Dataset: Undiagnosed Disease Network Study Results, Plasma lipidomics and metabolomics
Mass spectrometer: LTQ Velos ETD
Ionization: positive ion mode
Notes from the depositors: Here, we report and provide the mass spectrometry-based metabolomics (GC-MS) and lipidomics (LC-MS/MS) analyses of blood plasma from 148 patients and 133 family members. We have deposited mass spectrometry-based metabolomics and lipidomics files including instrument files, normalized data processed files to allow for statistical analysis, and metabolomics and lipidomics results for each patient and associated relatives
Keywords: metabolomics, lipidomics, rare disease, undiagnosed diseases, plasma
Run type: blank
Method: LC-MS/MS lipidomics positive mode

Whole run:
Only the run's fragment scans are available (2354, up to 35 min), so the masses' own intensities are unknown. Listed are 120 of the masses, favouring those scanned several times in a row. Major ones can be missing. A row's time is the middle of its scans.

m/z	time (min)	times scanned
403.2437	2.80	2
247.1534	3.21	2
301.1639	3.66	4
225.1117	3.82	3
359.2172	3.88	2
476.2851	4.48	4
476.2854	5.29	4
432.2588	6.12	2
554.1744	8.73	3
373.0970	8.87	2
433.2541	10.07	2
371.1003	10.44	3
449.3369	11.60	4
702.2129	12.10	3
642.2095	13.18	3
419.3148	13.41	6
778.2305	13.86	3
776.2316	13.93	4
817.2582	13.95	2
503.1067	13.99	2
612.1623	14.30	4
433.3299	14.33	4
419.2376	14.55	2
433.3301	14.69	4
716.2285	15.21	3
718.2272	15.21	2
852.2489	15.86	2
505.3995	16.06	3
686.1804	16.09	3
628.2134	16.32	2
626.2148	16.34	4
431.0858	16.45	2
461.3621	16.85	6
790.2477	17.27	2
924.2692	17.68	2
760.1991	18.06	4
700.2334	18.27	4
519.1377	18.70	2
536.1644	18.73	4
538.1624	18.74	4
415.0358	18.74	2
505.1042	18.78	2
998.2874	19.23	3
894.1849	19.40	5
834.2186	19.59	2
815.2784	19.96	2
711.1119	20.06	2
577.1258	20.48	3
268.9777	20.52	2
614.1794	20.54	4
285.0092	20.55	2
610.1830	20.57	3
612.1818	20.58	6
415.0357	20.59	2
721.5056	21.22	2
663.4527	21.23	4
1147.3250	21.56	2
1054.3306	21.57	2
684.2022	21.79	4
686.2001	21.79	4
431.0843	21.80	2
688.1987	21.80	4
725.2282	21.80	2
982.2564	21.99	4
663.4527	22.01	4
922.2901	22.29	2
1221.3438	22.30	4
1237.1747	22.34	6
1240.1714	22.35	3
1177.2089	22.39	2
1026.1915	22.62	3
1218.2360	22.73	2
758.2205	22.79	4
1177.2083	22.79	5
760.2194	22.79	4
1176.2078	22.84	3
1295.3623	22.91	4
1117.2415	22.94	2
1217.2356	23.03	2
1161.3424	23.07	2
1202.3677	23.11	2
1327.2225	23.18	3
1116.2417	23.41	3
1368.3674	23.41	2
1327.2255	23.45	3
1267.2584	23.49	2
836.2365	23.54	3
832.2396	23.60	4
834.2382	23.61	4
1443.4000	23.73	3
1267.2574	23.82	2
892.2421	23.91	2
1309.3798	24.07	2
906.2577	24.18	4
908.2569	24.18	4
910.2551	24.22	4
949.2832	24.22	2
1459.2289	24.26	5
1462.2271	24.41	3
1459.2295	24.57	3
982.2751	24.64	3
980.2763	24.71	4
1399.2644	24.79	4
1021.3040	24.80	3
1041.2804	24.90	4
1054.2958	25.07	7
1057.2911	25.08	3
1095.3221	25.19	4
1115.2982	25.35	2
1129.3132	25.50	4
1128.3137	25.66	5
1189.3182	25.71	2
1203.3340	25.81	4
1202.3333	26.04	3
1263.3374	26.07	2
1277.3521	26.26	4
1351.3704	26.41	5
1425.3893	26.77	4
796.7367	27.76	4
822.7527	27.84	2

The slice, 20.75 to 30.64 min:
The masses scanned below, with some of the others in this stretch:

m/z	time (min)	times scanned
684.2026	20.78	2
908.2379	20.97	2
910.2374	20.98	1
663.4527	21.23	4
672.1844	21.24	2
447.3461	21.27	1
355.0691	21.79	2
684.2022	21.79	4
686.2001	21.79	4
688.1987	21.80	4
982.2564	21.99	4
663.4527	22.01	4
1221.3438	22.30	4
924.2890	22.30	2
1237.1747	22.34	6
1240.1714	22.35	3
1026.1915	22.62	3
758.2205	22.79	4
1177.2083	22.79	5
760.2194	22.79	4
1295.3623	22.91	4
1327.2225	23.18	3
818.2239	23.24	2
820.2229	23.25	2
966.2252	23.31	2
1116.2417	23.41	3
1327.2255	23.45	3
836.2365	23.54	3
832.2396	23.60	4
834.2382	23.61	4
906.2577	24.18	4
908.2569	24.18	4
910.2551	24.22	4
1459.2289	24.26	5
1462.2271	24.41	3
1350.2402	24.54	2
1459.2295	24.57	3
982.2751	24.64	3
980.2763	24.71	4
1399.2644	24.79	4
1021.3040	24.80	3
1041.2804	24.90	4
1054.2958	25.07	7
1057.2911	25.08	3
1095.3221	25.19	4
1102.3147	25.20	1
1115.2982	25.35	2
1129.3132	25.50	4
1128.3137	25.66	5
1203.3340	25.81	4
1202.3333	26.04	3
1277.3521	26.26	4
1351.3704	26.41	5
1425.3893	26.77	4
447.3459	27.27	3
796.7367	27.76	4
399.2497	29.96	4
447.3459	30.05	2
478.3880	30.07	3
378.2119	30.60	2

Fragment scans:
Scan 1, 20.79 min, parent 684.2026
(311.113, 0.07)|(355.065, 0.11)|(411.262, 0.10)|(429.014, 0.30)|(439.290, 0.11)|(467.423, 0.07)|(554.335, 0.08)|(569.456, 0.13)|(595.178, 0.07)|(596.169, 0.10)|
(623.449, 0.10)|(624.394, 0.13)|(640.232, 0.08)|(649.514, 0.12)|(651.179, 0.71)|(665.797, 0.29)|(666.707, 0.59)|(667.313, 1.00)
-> Likely siloxane background ion. A better scan would help confirm this.

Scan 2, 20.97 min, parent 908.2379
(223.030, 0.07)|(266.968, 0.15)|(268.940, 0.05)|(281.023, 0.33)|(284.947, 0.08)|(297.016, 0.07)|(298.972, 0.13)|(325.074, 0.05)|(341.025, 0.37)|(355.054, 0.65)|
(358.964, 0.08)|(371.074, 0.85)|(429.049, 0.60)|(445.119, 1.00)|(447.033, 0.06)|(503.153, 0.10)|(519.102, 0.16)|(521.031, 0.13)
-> Likely siloxane background ion. A better scan would help confirm this.

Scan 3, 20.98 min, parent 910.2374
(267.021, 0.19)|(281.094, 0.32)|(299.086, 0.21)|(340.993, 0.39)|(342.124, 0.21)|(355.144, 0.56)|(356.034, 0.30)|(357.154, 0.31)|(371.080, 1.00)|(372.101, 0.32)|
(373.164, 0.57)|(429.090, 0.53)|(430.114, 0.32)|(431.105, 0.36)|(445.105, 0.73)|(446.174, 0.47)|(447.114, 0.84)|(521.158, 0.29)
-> Likely siloxane background ion. A better scan would help confirm this.

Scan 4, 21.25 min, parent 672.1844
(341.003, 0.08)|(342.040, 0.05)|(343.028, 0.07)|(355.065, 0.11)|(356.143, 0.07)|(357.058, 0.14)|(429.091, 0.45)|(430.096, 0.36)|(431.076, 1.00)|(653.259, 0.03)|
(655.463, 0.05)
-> Likely siloxane background ion. A better scan would help confirm this.

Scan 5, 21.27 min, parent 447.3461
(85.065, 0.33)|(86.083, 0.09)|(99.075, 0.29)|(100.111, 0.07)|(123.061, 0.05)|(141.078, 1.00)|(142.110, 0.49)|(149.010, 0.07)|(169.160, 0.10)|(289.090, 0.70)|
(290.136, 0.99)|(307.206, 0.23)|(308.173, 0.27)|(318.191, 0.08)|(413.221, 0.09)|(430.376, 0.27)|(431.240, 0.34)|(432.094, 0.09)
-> Ion formula probably C28H47O4+. Some main peaks are unassigned, so the spectrum may be mixed.

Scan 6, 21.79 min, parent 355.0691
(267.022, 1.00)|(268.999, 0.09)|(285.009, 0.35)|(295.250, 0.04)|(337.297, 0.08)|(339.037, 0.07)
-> Likely siloxane background ion. A better scan would help confirm this.

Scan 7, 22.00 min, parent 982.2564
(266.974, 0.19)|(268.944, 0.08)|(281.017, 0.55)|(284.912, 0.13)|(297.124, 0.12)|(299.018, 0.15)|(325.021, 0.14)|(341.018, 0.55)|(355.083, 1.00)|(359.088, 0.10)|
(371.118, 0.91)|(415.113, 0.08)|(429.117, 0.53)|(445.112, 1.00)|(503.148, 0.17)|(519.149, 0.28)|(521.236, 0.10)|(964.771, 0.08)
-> Likely siloxane background ion. A better scan would help confirm this.

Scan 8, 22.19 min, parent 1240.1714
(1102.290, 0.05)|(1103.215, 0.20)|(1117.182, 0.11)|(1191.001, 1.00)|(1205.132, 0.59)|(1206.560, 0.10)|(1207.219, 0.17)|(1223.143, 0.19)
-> Precursor loses NH3 to 1223.143, H2O + NH3 to 1205.132. No formula scored well. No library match.

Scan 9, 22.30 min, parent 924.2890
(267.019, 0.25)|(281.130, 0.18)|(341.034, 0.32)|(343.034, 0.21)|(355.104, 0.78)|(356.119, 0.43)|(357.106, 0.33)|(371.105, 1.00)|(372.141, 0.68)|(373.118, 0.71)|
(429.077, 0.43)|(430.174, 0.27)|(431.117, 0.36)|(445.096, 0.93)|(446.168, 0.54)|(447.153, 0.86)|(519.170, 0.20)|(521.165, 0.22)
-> Likely siloxane background ion. A better scan would help confirm this.

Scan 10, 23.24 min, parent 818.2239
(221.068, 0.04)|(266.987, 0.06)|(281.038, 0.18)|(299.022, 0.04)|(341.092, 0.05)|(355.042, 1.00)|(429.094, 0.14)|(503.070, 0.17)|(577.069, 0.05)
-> Likely siloxane background ion. A better scan would help confirm this.

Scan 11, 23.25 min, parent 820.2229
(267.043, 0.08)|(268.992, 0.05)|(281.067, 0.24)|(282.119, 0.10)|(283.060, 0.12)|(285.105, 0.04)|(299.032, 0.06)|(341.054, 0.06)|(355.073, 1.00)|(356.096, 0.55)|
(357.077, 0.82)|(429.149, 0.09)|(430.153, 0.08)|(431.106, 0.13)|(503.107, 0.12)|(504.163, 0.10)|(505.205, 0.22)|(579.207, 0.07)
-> Likely siloxane background ion. A better scan would help confirm this.

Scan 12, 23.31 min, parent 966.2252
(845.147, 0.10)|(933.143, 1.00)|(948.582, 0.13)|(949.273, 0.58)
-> Likely siloxane background ion. A better scan would help confirm this.

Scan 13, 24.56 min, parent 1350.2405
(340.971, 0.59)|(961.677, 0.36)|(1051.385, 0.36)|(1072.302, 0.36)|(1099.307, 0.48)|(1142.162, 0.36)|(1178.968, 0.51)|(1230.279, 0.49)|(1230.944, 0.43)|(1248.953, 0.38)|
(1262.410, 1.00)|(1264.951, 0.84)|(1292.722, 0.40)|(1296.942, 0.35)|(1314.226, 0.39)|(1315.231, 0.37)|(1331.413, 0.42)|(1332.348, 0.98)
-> Precursor loses 2 H2O to 1314.226. No formula scored well. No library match.

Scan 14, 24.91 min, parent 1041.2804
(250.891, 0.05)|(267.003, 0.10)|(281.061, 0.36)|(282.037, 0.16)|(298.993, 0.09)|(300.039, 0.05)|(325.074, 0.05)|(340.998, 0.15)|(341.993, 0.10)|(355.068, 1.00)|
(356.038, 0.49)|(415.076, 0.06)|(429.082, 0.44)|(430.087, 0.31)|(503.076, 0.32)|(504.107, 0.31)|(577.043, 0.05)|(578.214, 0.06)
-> Likely siloxane background ion. A better scan would help confirm this.

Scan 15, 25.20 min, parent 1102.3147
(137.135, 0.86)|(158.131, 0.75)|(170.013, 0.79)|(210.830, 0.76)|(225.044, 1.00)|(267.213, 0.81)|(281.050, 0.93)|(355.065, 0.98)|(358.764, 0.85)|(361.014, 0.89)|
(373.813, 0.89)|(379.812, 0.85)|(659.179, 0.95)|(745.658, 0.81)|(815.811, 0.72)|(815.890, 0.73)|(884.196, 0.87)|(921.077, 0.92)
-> Likely siloxane background ion. A better scan would help confirm this.

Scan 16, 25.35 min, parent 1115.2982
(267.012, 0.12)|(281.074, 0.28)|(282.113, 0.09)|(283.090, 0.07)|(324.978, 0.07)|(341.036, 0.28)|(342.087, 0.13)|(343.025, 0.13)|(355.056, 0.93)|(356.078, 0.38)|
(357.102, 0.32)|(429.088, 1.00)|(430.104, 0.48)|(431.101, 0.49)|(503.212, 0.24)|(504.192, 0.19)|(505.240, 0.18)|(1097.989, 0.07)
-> Likely siloxane background ion. A better scan would help confirm this.

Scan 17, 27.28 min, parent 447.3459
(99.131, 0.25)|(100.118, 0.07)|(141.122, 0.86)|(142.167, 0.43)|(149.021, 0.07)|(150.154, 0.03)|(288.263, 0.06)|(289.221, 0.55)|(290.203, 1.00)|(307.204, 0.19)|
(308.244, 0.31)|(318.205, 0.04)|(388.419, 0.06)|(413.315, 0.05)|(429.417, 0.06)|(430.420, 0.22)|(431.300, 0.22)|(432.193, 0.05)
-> Ion formula probably C28H47O4+. Some main peaks are unassigned, so the spectrum may be mixed.

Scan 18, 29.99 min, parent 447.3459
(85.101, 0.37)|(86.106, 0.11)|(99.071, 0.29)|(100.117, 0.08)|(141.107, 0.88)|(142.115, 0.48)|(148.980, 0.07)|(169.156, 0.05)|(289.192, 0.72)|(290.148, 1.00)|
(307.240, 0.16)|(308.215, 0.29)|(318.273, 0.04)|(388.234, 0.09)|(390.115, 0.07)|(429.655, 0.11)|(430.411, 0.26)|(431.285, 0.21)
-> Ion formula probably C28H47O4+. A better scan would help confirm this. Some main peaks are unassigned, so the spectrum may be mixed.

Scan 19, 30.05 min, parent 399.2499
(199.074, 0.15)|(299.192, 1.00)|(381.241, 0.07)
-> Composition C18H40O7P+; not identified further. A better scan would help confirm this. Some main peaks are unassigned, so the spectrum may be mixed.

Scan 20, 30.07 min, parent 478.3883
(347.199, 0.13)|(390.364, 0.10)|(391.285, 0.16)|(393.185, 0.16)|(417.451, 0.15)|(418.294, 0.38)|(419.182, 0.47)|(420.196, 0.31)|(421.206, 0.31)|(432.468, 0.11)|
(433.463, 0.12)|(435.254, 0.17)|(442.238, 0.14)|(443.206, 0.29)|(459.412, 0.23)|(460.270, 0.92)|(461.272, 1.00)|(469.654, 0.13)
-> Ion formula probably C29H52NO4+. A better scan would help confirm this.

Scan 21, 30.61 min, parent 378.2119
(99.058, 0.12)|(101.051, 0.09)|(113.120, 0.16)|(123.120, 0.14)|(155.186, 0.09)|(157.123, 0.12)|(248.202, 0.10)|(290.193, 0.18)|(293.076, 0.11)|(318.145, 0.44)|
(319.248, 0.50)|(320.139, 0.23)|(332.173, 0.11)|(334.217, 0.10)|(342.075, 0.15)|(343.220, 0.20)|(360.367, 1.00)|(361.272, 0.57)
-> Ion formula probably C17H32NO8+. A better scan would help confirm this.

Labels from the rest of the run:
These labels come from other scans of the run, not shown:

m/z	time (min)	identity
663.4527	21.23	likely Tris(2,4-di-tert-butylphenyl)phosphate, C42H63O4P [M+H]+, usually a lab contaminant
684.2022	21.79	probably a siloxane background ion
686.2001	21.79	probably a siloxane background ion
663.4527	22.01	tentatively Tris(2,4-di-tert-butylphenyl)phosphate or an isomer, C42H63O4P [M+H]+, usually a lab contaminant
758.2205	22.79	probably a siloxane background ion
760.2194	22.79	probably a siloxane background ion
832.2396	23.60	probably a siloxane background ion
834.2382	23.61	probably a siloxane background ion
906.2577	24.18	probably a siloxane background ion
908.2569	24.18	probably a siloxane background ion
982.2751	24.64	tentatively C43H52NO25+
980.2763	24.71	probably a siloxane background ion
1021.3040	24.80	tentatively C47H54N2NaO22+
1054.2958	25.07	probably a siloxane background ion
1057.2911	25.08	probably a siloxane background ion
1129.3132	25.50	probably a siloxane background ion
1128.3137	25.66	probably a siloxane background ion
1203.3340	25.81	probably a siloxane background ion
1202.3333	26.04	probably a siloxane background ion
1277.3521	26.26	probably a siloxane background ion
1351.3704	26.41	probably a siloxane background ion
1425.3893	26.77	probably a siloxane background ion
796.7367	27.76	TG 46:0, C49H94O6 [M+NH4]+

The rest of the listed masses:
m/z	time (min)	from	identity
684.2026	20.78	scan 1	probably a siloxane background ion
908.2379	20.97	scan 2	probably a siloxane background ion
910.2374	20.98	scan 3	probably a siloxane background ion
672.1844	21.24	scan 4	probably a siloxane background ion
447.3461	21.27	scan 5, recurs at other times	tentatively C28H47O4+ (the spectrum may be mixed) (perhaps background, or a peak's tail)
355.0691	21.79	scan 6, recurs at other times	probably a siloxane background ion (perhaps background, or a peak's tail)
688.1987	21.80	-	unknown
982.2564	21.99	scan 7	probably a siloxane background ion
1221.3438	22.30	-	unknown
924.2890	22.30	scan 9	probably a siloxane background ion
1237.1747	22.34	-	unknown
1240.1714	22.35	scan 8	unknown
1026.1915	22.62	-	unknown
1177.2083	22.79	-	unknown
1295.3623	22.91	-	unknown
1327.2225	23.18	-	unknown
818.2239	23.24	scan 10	probably a siloxane background ion
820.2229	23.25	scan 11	probably a siloxane background ion
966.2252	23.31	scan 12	probably a siloxane background ion
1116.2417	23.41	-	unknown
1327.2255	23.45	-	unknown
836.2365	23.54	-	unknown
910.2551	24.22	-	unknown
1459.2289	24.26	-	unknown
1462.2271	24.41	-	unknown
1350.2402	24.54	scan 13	unknown
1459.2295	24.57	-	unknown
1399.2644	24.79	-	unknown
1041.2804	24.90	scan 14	probably a siloxane background ion
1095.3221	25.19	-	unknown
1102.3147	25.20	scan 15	probably a siloxane background ion
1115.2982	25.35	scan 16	probably a siloxane background ion
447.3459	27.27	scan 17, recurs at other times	tentatively C28H47O4+ (the spectrum may be mixed) (perhaps background, or a peak's tail)
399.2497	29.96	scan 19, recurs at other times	probably C18H40O7P+ (the spectrum may be mixed) (perhaps background, or a peak's tail)
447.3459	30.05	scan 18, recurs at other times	tentatively C28H47O4+ (the spectrum may be mixed) (perhaps background, or a peak's tail)
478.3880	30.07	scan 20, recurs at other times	tentatively C29H52NO4+ (perhaps background, or a peak's tail)
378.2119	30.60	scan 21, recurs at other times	tentatively C17H32NO8+ (perhaps background, or a peak's tail)